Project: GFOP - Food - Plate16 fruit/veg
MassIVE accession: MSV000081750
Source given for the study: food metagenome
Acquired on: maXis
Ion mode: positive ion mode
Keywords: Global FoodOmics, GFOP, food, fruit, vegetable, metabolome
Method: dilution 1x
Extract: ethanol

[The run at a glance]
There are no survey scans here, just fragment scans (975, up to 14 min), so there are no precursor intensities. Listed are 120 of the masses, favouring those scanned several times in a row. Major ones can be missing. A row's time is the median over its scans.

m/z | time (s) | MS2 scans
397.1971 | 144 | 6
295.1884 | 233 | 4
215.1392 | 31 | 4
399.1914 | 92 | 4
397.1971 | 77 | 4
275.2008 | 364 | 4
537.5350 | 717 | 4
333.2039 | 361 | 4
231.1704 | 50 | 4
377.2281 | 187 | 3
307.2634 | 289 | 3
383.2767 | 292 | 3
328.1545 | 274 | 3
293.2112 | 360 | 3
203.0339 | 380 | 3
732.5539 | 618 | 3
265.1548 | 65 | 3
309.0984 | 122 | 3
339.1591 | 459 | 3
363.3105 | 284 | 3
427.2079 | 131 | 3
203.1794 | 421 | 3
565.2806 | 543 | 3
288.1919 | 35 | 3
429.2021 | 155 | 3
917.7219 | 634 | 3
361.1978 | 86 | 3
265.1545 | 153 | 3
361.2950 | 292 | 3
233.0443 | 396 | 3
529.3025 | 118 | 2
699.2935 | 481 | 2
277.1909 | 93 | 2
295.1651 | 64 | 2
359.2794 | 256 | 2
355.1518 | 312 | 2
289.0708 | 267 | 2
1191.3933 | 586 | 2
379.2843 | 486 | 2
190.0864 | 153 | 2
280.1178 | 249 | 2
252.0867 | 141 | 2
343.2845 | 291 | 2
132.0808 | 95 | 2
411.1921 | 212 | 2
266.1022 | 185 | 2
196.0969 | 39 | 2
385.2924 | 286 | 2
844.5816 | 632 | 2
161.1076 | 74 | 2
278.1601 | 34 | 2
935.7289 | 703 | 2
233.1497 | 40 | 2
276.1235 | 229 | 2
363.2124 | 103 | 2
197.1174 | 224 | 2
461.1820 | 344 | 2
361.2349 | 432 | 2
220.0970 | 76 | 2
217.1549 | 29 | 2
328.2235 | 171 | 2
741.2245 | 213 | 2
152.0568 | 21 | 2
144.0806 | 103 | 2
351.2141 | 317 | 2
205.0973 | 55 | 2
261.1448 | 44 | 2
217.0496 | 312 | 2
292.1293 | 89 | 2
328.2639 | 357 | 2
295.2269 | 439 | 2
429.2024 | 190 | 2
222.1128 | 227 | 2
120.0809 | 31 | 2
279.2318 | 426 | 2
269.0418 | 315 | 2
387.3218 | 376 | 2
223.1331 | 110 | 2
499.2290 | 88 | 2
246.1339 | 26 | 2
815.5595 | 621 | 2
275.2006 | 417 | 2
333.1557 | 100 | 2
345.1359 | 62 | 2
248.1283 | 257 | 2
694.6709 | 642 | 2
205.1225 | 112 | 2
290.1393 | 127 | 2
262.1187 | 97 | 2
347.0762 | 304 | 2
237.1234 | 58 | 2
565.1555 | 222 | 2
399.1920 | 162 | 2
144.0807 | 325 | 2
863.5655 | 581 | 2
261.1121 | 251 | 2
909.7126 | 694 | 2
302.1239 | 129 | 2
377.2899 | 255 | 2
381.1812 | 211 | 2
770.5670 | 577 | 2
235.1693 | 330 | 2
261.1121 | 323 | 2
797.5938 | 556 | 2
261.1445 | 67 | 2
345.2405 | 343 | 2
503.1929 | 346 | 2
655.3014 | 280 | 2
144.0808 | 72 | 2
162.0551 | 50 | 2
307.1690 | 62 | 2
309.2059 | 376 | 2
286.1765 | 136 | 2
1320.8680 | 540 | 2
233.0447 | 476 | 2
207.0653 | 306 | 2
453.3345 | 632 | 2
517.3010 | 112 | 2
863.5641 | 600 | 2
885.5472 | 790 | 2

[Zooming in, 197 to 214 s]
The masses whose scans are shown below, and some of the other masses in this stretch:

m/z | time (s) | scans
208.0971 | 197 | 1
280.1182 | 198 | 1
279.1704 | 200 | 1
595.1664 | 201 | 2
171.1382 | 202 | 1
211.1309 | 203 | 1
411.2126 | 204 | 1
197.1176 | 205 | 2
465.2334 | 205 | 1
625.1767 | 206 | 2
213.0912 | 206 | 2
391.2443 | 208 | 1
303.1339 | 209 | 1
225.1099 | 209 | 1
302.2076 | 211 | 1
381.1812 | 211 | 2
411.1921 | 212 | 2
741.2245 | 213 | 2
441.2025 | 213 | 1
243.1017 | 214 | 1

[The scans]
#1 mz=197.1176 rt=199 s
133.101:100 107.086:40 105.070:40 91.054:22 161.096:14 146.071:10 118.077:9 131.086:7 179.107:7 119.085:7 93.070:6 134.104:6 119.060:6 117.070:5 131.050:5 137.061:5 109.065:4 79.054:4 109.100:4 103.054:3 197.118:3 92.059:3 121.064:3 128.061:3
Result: Neutral formula C11H16O3 ([M+H]+); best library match Loliolide, SMILES CC1(C)CC(O)CC2(C)OC(=O)C=C12. Class: Benzofurans.
Peaks:
197.118 precursor
179.107 C11H15O2+ loss of H2O
161.096 C11H13O+ loss of 2 H2O
133.101 C10H13+ loss of CH2O2 + H2O
131.086 C10H11+
131.050 C9H7O+
121.064 C8H9O+ loss of C3H8O2
119.085 C9H11+ loss of C2H6O3
117.070 C9H9+
109.065 C7H9O+ loss of C4H8O2
107.086 C8H11+ loss of C3H6O3
105.070 C8H9+ loss of C3H8O3
103.054 C8H7+
93.070 C7H9+
91.054 C7H7+
79.054 C6H7+

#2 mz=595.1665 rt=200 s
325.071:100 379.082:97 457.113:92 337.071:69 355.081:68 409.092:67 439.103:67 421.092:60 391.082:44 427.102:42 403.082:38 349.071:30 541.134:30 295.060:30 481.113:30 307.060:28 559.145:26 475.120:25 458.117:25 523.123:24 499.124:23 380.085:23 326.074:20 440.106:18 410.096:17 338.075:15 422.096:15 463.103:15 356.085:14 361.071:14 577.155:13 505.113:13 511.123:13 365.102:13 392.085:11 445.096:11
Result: [M+H]+, C27H30O15, O=c1cc(-c2ccc(O)cc2)oc2c(C3OC(CO)C(O)C(O)C3O)c(O)c(C3OC(CO)C(O)C(O)C3O)c(O)c12, Vicenin 2 [level 2] Alternative with the same formula: 5,7-dihydroxy-3-(4-hydroxyphenyl)-6,8-bis[3,4,5-trihydroxy-6-(hydroxymethyl)oxan-2-yl]chromen-4-one (O=c1c(-c2ccc(O)cc2)coc2c(C3OC(CO)C(O)C(O)C3O)c(O)c(C3OC(CO)C(O)C(O)C3O)c(O)c12). (Phenylpropanoids and polyketides > Flavonoids).
Peaks:
577.155 C27H29O14+ loss of H2O
559.145 C27H27O13+ loss of 2 H2O
541.134 C27H25O12+ loss of 3 H2O
523.123 C27H23O11+
511.123 C26H23O11+
499.124 C25H23O11+
481.113 C25H21O10+
463.103 C25H19O9+
457.113 C23H21O10+
427.102 C22H19O9+
365.102 C21H17O6+
355.081 C19H15O7+
337.071 C19H13O6+
325.071 C18H13O6+
307.060 C18H11O5+
295.060 C17H11O5+

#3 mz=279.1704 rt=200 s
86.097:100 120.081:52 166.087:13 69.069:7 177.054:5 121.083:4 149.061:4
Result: [M+H]+ of C15H22N2O3; a weak lead is H-Leu-Phe-OH, CC(C)CC(N)C(=O)NC(Cc1ccccc1)C(=O)O or something close to it. Likely class: Carboxylic acids and derivatives.
Peaks:
177.054 C10H9O3+
166.087 C9H12NO2+
120.081 C8H10N+
86.097 C5H12N+

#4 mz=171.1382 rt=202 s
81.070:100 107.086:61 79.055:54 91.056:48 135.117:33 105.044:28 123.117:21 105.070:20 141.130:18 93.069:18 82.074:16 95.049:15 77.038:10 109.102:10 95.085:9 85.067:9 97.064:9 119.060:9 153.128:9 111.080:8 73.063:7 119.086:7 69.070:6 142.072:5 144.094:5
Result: Ion formula C10H19O2+; adduct and structure open.
Peaks:
153.128 C10H17O+ loss of H2O
135.117 C10H15+ loss of 2 H2O
123.117 C9H15+ loss of CH4O2
119.086 C9H11+
111.080 C7H11O+ loss of C3H8O
109.102 C8H13+ loss of C2H6O2
107.086 C8H11+
105.070 C8H9+
97.064 C6H9O+ loss of C4H10O
95.085 C7H11+ loss of C3H8O2
81.070 C6H9+ loss of C4H10O2
79.055 C6H7+
77.038 C6H5+
69.070 C5H9+

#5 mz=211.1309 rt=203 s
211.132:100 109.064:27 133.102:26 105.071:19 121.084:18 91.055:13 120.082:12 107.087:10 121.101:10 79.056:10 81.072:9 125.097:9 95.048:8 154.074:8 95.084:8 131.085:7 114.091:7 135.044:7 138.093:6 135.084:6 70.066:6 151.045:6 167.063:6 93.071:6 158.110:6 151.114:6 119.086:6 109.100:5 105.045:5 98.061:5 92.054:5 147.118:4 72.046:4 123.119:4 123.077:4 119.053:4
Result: Small ions: 121.101 C9H13+. No confident formula. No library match.

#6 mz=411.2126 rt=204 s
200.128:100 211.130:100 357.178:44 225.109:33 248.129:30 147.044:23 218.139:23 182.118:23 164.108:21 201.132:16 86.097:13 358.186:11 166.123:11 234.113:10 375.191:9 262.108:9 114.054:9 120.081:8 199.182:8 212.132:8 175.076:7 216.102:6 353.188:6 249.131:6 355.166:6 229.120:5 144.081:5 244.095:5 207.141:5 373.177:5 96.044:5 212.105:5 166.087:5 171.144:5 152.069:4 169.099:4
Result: Tentative composition C20H31N2O7+.
Peaks:
375.191 C20H27N2O5+ loss of 2 H2O
358.186 C17H28NO7+ loss of C3H3N
357.178 C17H27NO7+•
262.108 C14H16NO4+
248.129 C14H18NO3+
234.113 C13H16NO3+
225.109 C7H17N2O6+
218.139 C10H20NO4+
216.102 C13H14NO2+
200.128 C10H18NO3+
182.118 C10H16NO2+
166.123 C10H16NO+
166.087 C9H12NO2+
147.044 C9H7O2+
144.081 C10H10N+
120.081 C8H10N+
114.054 C5H8NO2+
96.044 C5H6NO+
86.097 C5H12N+

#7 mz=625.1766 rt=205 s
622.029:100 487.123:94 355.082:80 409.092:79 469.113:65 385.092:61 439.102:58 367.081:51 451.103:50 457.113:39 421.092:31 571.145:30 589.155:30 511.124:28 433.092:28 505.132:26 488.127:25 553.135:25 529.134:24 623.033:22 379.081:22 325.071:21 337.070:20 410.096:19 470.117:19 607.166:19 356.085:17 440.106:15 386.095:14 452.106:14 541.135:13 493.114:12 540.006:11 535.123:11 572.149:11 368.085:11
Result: Ion formula C28H33O16+; adduct and structure open.

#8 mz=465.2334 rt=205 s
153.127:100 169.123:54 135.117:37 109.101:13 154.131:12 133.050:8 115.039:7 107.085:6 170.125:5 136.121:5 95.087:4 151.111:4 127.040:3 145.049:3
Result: Small ions: 169.123 C10H17O2+, 153.127 C10H17O+, 135.117 C10H15+, 133.050 C5H9O4+, 115.039 C5H7O3+, 109.101 C8H13+, 107.085 C8H11+. No confident formula. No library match.

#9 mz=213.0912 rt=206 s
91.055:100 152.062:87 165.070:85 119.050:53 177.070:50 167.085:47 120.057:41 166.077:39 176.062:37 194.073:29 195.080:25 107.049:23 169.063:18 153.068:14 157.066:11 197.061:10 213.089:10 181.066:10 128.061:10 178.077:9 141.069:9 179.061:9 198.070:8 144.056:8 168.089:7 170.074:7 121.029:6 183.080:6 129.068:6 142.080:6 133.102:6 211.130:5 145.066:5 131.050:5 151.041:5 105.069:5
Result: Ion C14H13O2+, likely [M+H]+ of C14H12O2; structure open.
Peaks:
213.089 precursor
197.061 C13H9O2+ loss of CH4
195.080 C14H11O+ loss of H2O
194.073 C14H10O+•
183.080 C13H11O+ loss of CH2O
181.066 C13H9O+ loss of CH4O
177.070 C14H9+ loss of 2 H2O
176.062 C14H8+•
167.085 C13H11+ loss of CH2O2
165.070 C13H9+ loss of CH4O2
152.062 C12H8+•
131.050 C9H7O+ loss of C5H6O
121.029 C7H5O2+ loss of C7H8
120.057 C8H8O+•
107.049 C7H7O+
105.069 C8H9+
91.055 C7H7+
Ranked candidates for C14H12O2 [M+H]+:
3-[(E)-2-(4-hydroxyphenyl)ethenyl]phenol, Oc1ccc(C=Cc2cccc(O)c2)cc1, p=8%
stilbene-4,4'-diol, Oc1ccc(C=Cc2ccc(O)cc2)cc1, p=7%
none of these, p=85%

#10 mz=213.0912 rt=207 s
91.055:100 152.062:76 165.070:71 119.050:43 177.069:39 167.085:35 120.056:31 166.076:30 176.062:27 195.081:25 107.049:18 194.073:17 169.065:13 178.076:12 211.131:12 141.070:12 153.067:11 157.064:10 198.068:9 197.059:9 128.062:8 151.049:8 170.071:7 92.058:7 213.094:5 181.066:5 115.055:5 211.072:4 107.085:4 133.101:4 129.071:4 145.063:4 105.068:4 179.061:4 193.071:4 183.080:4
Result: Ion C14H13O2+, likely [M+H]+ of C14H12O2; structure open.
Peaks:
197.059 C13H9O2+ loss of CH4
195.081 C14H11O+ loss of H2O
194.073 C14H10O+•
181.066 C13H9O+ loss of CH4O
177.069 C14H9+ loss of 2 H2O
176.062 C14H8+•
169.065 C12H9O+ loss of C2H4O
167.085 C13H11+ loss of CH2O2
165.070 C13H9+ loss of CH4O2
157.064 C11H9O+ loss of C3H4O
152.062 C12H8+•
141.070 C11H9+ loss of C3H4O2
120.056 C8H8O+•
119.050 C8H7O+ loss of C6H6O
115.055 C9H7+ loss of C5H6O2
107.049 C7H7O+
91.055 C7H7+
Ranked candidates for C14H12O2 [M+H]+:
3-[(E)-2-(4-hydroxyphenyl)ethenyl]phenol, Oc1ccc(C=Cc2cccc(O)c2)cc1, p=8%
stilbene-4,4'-diol, Oc1ccc(C=Cc2ccc(O)cc2)cc1, p=7%
none of these, p=85%

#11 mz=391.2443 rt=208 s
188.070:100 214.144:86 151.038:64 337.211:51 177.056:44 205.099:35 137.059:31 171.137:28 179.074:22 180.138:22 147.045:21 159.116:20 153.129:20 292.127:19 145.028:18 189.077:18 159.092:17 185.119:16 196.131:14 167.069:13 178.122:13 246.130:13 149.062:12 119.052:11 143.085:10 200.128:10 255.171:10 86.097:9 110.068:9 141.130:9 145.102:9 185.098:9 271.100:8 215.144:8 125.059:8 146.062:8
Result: Neutral losses: 3 H2O to 337.211. Small ions: 159.092 C10H11N2+. Possible markers: 159.092 (tryptophan immonium). No confident formula. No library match.

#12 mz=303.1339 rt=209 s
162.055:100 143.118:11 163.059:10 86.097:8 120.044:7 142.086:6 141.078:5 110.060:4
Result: Ion formula C16H19N2O4+; adduct and structure open.
Peaks:
162.055 C9H8NO2+
142.086 C7H12NO2+
120.044 C7H6NO+
86.097 C5H12N+

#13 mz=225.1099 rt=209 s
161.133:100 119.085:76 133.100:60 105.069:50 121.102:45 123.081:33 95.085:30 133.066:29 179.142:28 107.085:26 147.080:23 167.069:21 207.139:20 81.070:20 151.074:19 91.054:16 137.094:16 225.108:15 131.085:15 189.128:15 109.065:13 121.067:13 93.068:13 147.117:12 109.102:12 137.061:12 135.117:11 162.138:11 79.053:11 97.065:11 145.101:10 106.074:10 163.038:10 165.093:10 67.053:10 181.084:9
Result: Tentative composition C10H18NaO4+. This spectrum alone may not be enough to confirm it.
Peaks:
225.108 precursor
181.084 C8H14NaO3+ loss of C2H4O
147.080 C10H11O+
137.094 C7H14NaO+ loss of C3H4O3
133.066 C9H9O+
131.085 C10H11+
123.081 C8H11O+
121.102 C9H13+
119.085 C9H11+
109.102 C8H13+
109.065 C7H9O+
107.085 C8H11+
105.069 C8H9+
97.065 C6H9O+
95.085 C7H11+
91.054 C7H7+
81.070 C6H9+
67.053 C5H7+

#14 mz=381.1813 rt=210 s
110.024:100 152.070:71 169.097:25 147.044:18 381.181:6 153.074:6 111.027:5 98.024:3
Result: Ion C22H25N2O4+, likely [M+H]+ of C22H24N2O4; structure open.
Peaks:
381.181 precursor
169.097 C8H13N2O2+
152.070 C8H10NO2+
147.044 C9H7O2+
110.024 C5H4NO2+

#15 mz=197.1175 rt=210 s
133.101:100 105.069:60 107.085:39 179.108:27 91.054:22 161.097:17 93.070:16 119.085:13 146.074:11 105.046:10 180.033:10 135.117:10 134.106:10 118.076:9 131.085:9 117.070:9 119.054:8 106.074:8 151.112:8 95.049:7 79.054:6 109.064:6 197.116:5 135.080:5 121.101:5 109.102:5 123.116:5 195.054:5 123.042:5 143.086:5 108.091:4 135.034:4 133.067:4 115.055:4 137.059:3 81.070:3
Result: Loliolide, C11H16O3, [M+H]+, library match (level 2). SMILES CC1(C)CC(O)CC2(C)OC(=O)C=C12 Isomers are not excluded. Class: Benzofurans.
Peaks:
197.116 precursor
179.108 C11H15O2+ loss of H2O
161.097 C11H13O+ loss of 2 H2O
151.112 C10H15O+ loss of CH2O2
143.086 C11H11+ loss of 3 H2O
137.059 C8H9O2+ loss of C3H8O
135.117 C10H15+ loss of CH2O3
135.080 C9H11O+ loss of C2H6O2
133.101 C10H13+ loss of CH2O2 + H2O
131.085 C10H11+
123.116 C9H15+ loss of C2H2O3
119.085 C9H11+ loss of C2H6O3
117.070 C9H9+
115.055 C9H7+
109.102 C8H13+ loss of C3H4O3
109.064 C7H9O+ loss of C4H8O2
107.085 C8H11+ loss of C3H6O3
105.069 C8H9+ loss of C3H8O3
95.049 C6H7O+
93.070 C7H9+
91.054 C7H7+
81.070 C6H9+
79.054 C6H7+

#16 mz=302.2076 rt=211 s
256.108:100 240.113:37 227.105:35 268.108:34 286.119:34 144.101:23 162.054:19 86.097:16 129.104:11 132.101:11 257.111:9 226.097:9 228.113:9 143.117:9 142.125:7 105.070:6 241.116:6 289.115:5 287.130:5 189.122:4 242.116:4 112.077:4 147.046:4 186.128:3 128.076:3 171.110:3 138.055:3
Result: Small ions: 143.117 C7H15N2O+, 105.070 C8H9+. No confident formula. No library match.

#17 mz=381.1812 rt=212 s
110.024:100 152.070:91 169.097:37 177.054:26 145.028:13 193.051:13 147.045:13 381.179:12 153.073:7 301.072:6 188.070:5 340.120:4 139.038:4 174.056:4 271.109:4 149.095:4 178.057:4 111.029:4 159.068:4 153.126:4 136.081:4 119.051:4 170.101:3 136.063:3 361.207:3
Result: Ion C22H25N2O4+, likely [M+H]+ of C22H24N2O4; structure open.
Peaks:
381.179 precursor
193.051 C13H7NO+•
188.070 C11H10NO2+
177.054 C10H9O3+
169.097 C8H13N2O2+
152.070 C8H10NO2+
147.045 C9H7O2+
145.028 C9H5O2+
139.038 C7H7O3+
110.024 C5H4NO2+

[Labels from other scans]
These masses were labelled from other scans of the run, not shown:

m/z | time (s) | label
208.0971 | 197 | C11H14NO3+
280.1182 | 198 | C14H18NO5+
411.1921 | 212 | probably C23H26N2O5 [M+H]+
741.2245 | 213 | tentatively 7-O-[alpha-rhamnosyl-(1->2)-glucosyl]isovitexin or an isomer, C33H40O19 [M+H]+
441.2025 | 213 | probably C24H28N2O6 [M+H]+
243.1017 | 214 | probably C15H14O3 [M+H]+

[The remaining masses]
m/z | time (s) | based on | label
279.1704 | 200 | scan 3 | tentatively H-Leu-Phe-OH or an isomer, C15H22N2O3 [M+H]+
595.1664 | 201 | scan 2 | putatively Vicenin 2 or an isomer, C27H30O15 [M+H]+
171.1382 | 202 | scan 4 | C10H19O2+
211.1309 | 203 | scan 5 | unassigned
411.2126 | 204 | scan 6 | tentatively C20H31N2O7+
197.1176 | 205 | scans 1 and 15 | putatively Loliolide, C11H16O3 [M+H]+
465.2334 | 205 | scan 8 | unassigned
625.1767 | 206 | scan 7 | probably C28H33O16+
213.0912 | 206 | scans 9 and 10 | probably C14H12O2 [M+H]+
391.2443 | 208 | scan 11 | unassigned
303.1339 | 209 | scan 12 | C16H19N2O4+
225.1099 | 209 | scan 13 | tentatively C10H18NaO4+
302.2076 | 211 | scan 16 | unassigned
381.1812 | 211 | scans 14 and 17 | probably C22H24N2O4 [M+H]+